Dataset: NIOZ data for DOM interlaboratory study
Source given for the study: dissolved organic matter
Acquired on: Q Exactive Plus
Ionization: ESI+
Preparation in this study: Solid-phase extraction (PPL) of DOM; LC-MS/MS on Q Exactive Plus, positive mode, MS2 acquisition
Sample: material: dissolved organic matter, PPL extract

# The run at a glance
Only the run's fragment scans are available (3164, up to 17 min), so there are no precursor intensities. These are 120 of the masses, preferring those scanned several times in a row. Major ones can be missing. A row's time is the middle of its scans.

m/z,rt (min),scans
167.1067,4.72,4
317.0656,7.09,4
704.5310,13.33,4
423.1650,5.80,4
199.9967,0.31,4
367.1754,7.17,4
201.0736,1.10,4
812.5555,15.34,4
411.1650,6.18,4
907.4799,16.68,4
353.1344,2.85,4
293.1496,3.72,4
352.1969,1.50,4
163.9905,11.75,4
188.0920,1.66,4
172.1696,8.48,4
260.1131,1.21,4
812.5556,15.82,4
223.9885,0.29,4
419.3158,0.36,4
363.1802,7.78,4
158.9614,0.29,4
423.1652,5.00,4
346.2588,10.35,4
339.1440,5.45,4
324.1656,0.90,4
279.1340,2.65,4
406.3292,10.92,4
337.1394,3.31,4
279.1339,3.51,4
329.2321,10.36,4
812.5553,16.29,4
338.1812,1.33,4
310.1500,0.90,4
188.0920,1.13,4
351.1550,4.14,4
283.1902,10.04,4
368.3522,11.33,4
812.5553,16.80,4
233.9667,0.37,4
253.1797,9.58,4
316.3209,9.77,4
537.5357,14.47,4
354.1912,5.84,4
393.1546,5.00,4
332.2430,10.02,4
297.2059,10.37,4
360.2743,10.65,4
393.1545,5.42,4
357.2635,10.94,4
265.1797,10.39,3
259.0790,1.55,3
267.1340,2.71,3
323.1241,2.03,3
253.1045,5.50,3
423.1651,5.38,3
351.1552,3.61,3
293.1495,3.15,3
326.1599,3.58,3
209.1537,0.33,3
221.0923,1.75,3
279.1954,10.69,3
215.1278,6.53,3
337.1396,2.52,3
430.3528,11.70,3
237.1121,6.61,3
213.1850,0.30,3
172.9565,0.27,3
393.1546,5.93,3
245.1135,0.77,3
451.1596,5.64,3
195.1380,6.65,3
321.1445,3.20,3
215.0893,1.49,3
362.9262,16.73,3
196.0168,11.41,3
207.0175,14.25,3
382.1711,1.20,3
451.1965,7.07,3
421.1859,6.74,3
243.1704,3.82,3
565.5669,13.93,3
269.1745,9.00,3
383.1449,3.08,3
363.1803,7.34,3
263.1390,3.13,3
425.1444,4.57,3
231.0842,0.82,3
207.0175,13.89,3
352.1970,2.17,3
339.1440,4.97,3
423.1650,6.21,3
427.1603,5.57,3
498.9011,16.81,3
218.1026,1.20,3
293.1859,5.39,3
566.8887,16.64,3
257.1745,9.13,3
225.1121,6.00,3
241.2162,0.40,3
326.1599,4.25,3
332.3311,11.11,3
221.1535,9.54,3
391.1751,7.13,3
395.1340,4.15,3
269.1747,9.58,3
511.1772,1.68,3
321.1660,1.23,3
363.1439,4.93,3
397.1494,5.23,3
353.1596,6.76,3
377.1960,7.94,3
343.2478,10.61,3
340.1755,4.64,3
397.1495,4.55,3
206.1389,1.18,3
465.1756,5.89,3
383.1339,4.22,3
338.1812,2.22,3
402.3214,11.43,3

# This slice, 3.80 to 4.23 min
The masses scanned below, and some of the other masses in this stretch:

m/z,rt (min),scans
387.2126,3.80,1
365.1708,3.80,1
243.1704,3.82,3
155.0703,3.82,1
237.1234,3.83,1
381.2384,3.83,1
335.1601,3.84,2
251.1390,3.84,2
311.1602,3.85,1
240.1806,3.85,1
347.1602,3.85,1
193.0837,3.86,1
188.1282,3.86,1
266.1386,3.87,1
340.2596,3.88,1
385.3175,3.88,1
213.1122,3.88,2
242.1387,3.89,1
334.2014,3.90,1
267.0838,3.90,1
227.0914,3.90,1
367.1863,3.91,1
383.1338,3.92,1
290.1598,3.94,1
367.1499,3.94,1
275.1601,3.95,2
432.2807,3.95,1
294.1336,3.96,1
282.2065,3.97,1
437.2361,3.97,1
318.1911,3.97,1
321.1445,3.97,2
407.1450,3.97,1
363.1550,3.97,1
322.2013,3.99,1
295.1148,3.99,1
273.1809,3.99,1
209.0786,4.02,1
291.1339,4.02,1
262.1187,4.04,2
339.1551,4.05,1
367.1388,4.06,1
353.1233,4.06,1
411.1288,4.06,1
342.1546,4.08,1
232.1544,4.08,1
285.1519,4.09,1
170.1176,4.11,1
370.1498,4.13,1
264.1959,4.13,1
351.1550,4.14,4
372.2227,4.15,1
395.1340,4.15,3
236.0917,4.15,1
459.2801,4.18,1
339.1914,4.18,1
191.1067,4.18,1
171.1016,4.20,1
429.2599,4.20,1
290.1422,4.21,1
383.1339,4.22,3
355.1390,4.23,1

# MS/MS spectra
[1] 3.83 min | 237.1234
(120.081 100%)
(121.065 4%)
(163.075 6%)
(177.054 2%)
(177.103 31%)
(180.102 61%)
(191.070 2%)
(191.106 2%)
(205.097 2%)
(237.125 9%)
Likely methyl (2S)-2-[(2-aminoacetyl)amino]-3-phenylpropanoate, COC(=O)C(Cc1ccccc1)NC(=O)CN or a close isomer (C12H16N2O3, [M+H]+). (p = 0.74). Likely class: Carboxylic acids and derivatives.
Peak formulas, by exact mass: 237.125 C12H17N2O3+ precursor; 180.102 C10H14NO2+ loss of C2H3NO; 177.103 C10H13N2O+ loss of C2H4O2; 163.075 C10H11O2+ loss of C2H6N2O; 120.081 C8H10N+

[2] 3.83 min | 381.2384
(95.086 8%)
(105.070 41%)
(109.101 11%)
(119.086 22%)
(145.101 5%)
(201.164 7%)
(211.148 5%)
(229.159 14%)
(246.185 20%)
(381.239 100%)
Formula candidates: C20H33N2O5+, score 0.53. If right, neutral C20H32N2O5, [M+H]+. Assuming C20H33N2O5+: assigned product ions: 246.185 C16H24NO+, 229.159 C16H21O+, 201.164 C15H21+, 145.101 C11H13+, 119.086 C9H11+, 109.101 C8H13+, 105.070 C8H9+, 95.086 C7H11+. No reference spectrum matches.

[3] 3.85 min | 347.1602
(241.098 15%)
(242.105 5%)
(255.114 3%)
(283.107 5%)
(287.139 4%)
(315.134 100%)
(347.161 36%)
Tentatively COc1cc(-c2nc3c(n2O)C(=O)CC(C)(C)C3)cc(OC)c1OC or a related isomer (C18H22N2O5, [M+H]+). (p = 0.52).
Peak formulas, by exact mass: 347.161 C18H23N2O5+ precursor; 315.134 C17H19N2O4+ loss of CH4O; 287.139 C16H19N2O3+ loss of C2H4O2; 241.098 C14H13N2O2+

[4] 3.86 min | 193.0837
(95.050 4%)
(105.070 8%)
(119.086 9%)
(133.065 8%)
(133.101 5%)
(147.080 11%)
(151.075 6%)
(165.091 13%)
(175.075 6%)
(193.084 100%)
C9H14NaO3+; most likely C9H14O3 as [M+Na]+. No structure assigned. (p = 0.77).
Peak formulas, by exact mass: 193.084 C9H14NaO3+ precursor; 151.075 C9H11O2+; 133.065 C9H9O+; 119.086 C9H11+; 105.070 C8H9+; 95.050 C6H7O+ loss of C3H7NaO2

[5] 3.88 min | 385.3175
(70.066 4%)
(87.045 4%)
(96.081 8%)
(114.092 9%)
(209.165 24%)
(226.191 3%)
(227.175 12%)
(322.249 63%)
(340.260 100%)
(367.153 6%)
Losses from the precursor: C2H7N to 340.260. By mass alone: 114.092 C6H12NO+, 96.081 C6H10N+. Formula candidates: C20H41N4O3+, score 0.38. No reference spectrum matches.

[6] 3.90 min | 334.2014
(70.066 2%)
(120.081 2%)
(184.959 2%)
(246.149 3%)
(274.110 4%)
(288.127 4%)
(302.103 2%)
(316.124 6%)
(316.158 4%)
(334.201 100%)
Tentative composition C19H28NO4+.

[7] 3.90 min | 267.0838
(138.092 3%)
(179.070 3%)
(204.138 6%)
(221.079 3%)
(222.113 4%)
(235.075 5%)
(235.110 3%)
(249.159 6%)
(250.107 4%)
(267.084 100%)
Losses from the precursor: CH2O2 to 221.079. Formula: undetermined. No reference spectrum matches.

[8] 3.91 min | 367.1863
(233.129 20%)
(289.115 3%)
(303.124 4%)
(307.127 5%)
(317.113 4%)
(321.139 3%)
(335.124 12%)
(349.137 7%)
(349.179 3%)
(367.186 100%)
Tentative composition C18H27N2O6+. This spectrum alone may not be enough to confirm it.

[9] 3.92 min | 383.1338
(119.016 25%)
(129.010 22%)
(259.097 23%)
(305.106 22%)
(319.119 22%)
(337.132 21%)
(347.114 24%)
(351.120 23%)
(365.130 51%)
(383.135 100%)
C18H23O9+; most likely C18H22O9 as [M+H]+. No structure assigned.

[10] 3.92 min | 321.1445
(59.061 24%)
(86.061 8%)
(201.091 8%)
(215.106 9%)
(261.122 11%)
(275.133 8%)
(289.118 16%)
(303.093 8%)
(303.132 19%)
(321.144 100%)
C16H21N2O5+; most likely C16H20N2O5 as [M+H]+. No structure assigned. (p = 0.80).
Peak formulas, by exact mass: 321.144 C16H21N2O5+ precursor; 201.091 C13H13O2+; 86.061 C4H8NO+; 59.061 C2H7N2+
Possible structures for C16H20N2O5 [M+H]+ (probability): CC1CCC2C(OC(=O)C23CCN=N3)C(C)(O)C12C=CC(=O)O2, p=0.14; CC1CCC2C(OC(=O)C23CCN=N3)C2(C)OC(=O)C=CC12O, p=0.12; something else, p=0.74

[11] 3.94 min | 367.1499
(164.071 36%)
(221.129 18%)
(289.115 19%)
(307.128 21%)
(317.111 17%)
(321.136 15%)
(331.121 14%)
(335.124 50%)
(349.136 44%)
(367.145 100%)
Losses from the precursor: CH4O to 335.124, C8H13NO5 to 164.071. Formula: undetermined. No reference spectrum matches.

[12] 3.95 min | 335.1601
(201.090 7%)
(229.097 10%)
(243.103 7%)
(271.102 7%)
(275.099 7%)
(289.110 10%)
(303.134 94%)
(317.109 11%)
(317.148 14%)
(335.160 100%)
Ion formula C17H23N2O5+; adduct and structure open. This ion alone may not settle the call.

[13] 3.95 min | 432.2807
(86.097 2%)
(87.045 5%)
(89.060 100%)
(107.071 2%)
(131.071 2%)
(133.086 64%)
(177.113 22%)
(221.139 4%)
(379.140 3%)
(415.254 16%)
[M+NH4]+ of C18H38O10, probably Nonaethylene glycol, OCCOCCOCCOCCOCCOCCOCCOCCOCCO. (p = 0.86). Likely class: Organooxygen compounds.
Peak formulas, by exact mass: 177.113 C8H17O4+; 133.086 C6H13O3+; 89.060 C4H9O2+; 87.045 C4H7O2+
Possible structures for C18H38O10 [M+NH4]+ (probability): Nonaethylene glycol, OCCOCCOCCOCCOCCOCCOCCOCCOCCO, p=0.86; something else, p=0.14

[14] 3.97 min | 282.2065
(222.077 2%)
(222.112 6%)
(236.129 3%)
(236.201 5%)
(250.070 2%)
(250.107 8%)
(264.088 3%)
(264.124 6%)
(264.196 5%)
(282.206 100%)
Tentative composition C16H28NO3+. This ion alone may not settle the call.

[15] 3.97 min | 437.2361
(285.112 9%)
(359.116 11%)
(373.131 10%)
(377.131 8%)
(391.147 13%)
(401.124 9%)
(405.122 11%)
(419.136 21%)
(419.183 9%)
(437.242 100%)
Appears at about the same time as scan 13, and together they fit one molecule, C18H38O10, as [M+NH4]+ there and [M+Na]+ here. Without that clue: Formula: undetermined. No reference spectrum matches.

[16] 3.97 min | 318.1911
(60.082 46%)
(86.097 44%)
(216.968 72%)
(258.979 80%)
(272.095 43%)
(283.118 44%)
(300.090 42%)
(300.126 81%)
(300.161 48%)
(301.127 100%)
Tentative composition C15H28NO6+. This spectrum alone may not be enough to confirm it.

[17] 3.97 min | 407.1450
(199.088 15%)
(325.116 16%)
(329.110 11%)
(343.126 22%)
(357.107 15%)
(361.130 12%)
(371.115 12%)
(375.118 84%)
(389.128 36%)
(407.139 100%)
Formula: undetermined. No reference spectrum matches.

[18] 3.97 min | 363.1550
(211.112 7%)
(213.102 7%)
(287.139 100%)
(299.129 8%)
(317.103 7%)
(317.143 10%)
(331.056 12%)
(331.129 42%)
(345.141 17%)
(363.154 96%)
Losses from the precursor: CH4O to 331.129. Formula: undetermined. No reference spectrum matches.

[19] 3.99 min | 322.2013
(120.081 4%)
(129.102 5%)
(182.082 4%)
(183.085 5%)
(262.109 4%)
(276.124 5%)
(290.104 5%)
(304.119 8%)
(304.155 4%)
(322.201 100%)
Tentative composition C18H28NO4+.

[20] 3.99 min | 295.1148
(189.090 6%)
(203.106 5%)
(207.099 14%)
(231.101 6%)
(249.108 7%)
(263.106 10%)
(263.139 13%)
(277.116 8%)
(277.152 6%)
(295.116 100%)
Losses from the precursor: CH2O2 + H2O to 231.101. Formula: undetermined. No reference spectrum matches.

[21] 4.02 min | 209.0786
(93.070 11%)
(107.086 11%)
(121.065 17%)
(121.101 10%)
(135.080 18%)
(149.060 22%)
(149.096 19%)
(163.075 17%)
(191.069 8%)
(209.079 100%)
Tentative composition C9H14NaO4+. (p = 0.58).
Peak formulas, by exact mass: 209.079 C9H14NaO4+ precursor; 191.069 C9H12NaO3+ loss of H2O; 149.060 C9H9O2+; 135.080 C9H11O+; 121.065 C8H9O+; 107.086 C8H11+; 93.070 C7H9+

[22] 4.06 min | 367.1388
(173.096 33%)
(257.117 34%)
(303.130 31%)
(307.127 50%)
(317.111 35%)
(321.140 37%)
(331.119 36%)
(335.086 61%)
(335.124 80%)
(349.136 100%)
Losses from the precursor: 2 H2O to 331.119. Formula: undetermined. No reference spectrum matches.

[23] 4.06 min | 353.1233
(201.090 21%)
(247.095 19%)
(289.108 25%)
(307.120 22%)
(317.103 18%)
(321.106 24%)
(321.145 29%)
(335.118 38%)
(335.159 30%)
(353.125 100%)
Tentative composition C17H21O8+.

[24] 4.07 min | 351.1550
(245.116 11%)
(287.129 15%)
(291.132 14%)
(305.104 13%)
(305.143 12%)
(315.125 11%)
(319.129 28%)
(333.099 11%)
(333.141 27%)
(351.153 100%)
Losses from the precursor: CH4O to 319.129. Formula: undetermined. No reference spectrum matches.

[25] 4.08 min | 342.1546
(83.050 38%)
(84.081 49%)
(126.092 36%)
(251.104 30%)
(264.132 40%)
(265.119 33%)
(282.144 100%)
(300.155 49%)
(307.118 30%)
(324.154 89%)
Tentative composition C16H24NO7+. This ion alone may not settle the call.

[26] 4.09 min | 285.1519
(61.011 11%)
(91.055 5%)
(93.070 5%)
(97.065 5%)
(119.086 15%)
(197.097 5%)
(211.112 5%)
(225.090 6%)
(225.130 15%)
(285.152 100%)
Tentative composition C15H25O3S+. (p = 0.88).
Peak formulas, by exact mass: 285.152 C15H25O3S+ precursor; 119.086 C9H11+; 97.065 C6H9O+; 93.070 C7H9+; 91.055 C7H7+; 61.011 C2H5S+

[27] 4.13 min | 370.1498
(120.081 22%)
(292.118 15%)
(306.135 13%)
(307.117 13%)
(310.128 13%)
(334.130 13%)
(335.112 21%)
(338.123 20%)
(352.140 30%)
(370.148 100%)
Losses from the precursor: H2O to 352.140, 2 H2O to 334.130, C2H4O2 to 310.128, CH2O2 + H2O to 306.135. By mass alone: 120.081 C8H10N+. Formula: undetermined. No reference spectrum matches.

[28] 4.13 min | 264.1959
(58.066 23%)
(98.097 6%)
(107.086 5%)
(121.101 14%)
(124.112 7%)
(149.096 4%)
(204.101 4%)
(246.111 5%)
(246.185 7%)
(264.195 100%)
C16H26NO2+; most likely C16H25NO2 as [M+H]+. No structure assigned. (p = 0.78).
Peak formulas, by exact mass: 264.195 C16H26NO2+ precursor; 246.185 C16H24NO+ loss of H2O; 149.096 C10H13O+; 124.112 C8H14N+; 121.101 C9H13+; 107.086 C8H11+; 98.097 C6H12N+; 58.066 C3H8N+

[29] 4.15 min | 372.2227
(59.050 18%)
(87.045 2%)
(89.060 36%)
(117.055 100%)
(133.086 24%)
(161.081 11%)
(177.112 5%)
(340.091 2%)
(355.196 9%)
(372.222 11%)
[M+NH4]+ of C15H30O9, probably COC(=O)COCCOCCOCCOCCOCCOCCO. (p = 0.73).
Peak formulas, by exact mass: 372.222 C15H34NO9+ precursor; 177.112 C8H17O4+; 161.081 C7H13O4+; 133.086 C6H13O3+; 117.055 C5H9O3+; 89.060 C4H9O2+; 59.050 C3H7O+
Possible structures for C15H30O9 [M+NH4]+ (probability): COC(=O)COCCOCCOCCOCCOCCOCCO, p=0.73; O=C(O)CCOCCOCCOCCOCCOCCOCCO, p=0.05; something else, p=0.22

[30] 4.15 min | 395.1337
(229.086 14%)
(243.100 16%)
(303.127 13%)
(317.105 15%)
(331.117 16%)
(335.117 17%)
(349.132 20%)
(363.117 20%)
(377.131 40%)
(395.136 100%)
Formula: undetermined. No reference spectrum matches.

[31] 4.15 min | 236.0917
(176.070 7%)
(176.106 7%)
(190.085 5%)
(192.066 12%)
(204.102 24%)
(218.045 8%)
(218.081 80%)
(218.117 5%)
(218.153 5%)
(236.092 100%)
Tentative composition C12H14NO4+. This spectrum alone may not be enough to confirm it. (p = 0.62).
Peak formulas, by exact mass: 236.092 C12H14NO4+ precursor; 218.081 C12H12NO3+ loss of H2O; 192.066 C10H10NO3+ loss of C2H4O

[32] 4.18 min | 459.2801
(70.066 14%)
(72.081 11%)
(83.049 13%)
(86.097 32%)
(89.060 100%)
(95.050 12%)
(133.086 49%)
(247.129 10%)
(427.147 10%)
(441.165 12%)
By mass alone: 133.086 C6H13O3+, 95.050 C6H7O+, 89.060 C4H9O2+, 86.097 C5H12N+, 83.049 C5H7O+, 72.081 C4H10N+, 70.066 C4H8N+. Formula: undetermined. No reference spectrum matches.

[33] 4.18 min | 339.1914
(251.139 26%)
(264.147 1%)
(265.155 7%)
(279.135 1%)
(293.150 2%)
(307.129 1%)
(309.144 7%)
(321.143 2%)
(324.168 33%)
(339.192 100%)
Tentative composition C17H27N2O5+. (p = 0.79).
Peak formulas, by exact mass: 339.192 C17H27N2O5+ precursor; 309.144 C15H21N2O5+ loss of C2H6; 293.150 C15H21N2O4+ loss of C2H6O; 265.155 C14H21N2O3+ loss of C3H6O2; 251.139 C13H19N2O3+ loss of C4H8O2

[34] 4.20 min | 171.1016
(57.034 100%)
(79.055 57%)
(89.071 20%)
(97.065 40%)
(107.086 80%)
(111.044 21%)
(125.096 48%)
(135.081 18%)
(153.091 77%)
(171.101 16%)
C9H15O3+; most likely C9H14O3 as [M+H]+. No structure assigned. (p = 0.88).
Peak formulas, by exact mass: 171.101 C9H15O3+ precursor; 153.091 C9H13O2+ loss of H2O; 135.081 C9H11O+ loss of 2 H2O; 125.096 C8H13O+ loss of CH2O2; 111.044 C6H7O2+ loss of C3H8O; 107.086 C8H11+ loss of CH2O2 + H2O; 97.065 C6H9O+ loss of C3H6O2; 79.055 C6H7+ loss of C3H8O3; 57.034 C3H5O+
Possible structures for C9H14O3 [M+H]+ (probability): 5-(3-oxopentyl)oxolan-2-one, CCC(=O)CCC1CCC(=O)O1, p=0.20; something else, p=0.80

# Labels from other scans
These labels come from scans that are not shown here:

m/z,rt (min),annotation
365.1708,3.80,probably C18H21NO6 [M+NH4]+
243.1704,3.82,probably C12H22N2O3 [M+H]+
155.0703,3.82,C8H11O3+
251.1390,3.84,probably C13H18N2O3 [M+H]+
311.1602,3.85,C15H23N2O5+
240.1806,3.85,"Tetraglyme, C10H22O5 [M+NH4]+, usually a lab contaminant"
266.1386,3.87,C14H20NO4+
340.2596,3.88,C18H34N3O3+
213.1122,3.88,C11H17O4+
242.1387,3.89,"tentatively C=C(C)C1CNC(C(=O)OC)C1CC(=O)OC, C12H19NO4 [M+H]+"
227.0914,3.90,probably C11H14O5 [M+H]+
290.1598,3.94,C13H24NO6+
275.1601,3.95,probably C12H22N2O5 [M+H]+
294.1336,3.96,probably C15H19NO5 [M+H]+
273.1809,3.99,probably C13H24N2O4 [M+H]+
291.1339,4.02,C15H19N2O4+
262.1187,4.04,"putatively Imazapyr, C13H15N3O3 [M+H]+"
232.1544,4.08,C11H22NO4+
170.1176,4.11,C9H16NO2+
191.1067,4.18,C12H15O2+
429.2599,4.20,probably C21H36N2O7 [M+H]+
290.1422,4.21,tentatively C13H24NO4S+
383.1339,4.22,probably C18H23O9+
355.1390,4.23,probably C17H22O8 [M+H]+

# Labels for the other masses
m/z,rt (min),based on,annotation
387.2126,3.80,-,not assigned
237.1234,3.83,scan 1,"likely methyl (2S)-2-[(2-aminoacetyl)amino]-3-phenylpropanoate or an isomer, C12H16N2O3 [M+H]+"
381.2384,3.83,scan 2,not assigned
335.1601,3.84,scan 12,probably C17H23N2O5+
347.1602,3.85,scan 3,"tentatively COc1cc(-c2nc3c(n2O)C(=O)CC(C)(C)C3)cc(OC)c1OC or an isomer, C18H22N2O5 [M+H]+"
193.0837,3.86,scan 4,probably C9H14O3 [M+Na]+
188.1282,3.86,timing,probably [M+NH4]+ of the molecule that gives 193.0837 (C9H14O3)
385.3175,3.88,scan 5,not assigned
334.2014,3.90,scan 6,tentatively C19H28NO4+
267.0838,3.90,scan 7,not assigned
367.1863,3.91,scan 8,tentatively C18H27N2O6+
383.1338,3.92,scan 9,probably C18H22O9 [M+H]+
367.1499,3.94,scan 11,not assigned
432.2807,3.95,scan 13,"likely Nonaethylene glycol, C18H38O10 [M+NH4]+, usually a lab contaminant"
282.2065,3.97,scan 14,tentatively C16H28NO3+
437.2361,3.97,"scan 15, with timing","probably [M+Na]+ of the molecule that gives 432.2807 (likely Nonaethylene glycol), usually a lab contaminant"
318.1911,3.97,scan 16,tentatively C15H28NO6+
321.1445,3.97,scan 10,probably C16H20N2O5 [M+H]+
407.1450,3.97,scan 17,not assigned
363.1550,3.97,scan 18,not assigned
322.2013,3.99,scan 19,tentatively C18H28NO4+
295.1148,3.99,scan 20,not assigned
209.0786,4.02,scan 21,tentatively C9H14NaO4+
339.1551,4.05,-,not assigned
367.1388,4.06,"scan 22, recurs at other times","not assigned (perhaps background, or a peak's tail)"
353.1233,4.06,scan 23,tentatively C17H21O8+
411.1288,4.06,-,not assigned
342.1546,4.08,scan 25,tentatively C16H24NO7+
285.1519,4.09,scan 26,tentatively C15H25O3S+
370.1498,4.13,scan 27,not assigned
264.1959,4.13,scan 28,probably C16H25NO2 [M+H]+
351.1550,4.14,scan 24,not assigned
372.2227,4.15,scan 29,"likely COC(=O)COCCOCCOCCOCCOCCOCCO, C15H30O9 [M+NH4]+, usually a lab contaminant"
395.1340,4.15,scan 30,not assigned
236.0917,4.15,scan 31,tentatively C12H14NO4+
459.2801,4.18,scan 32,not assigned
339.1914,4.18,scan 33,tentatively C17H27N2O5+
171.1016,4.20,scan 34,probably C9H14O3 [M+H]+

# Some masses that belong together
- At 3.86 min, 2 masses probably come from one molecule, C9H14O3: 193.0837 [M+Na]+ and 188.1282 [M+NH4]+.
- At 3.95 min, 2 masses probably come from one molecule, likely Nonaethylene glycol (C18H38O10), usually a lab contaminant: 432.2807 [M+NH4]+ and 437.2361 [M+Na]+.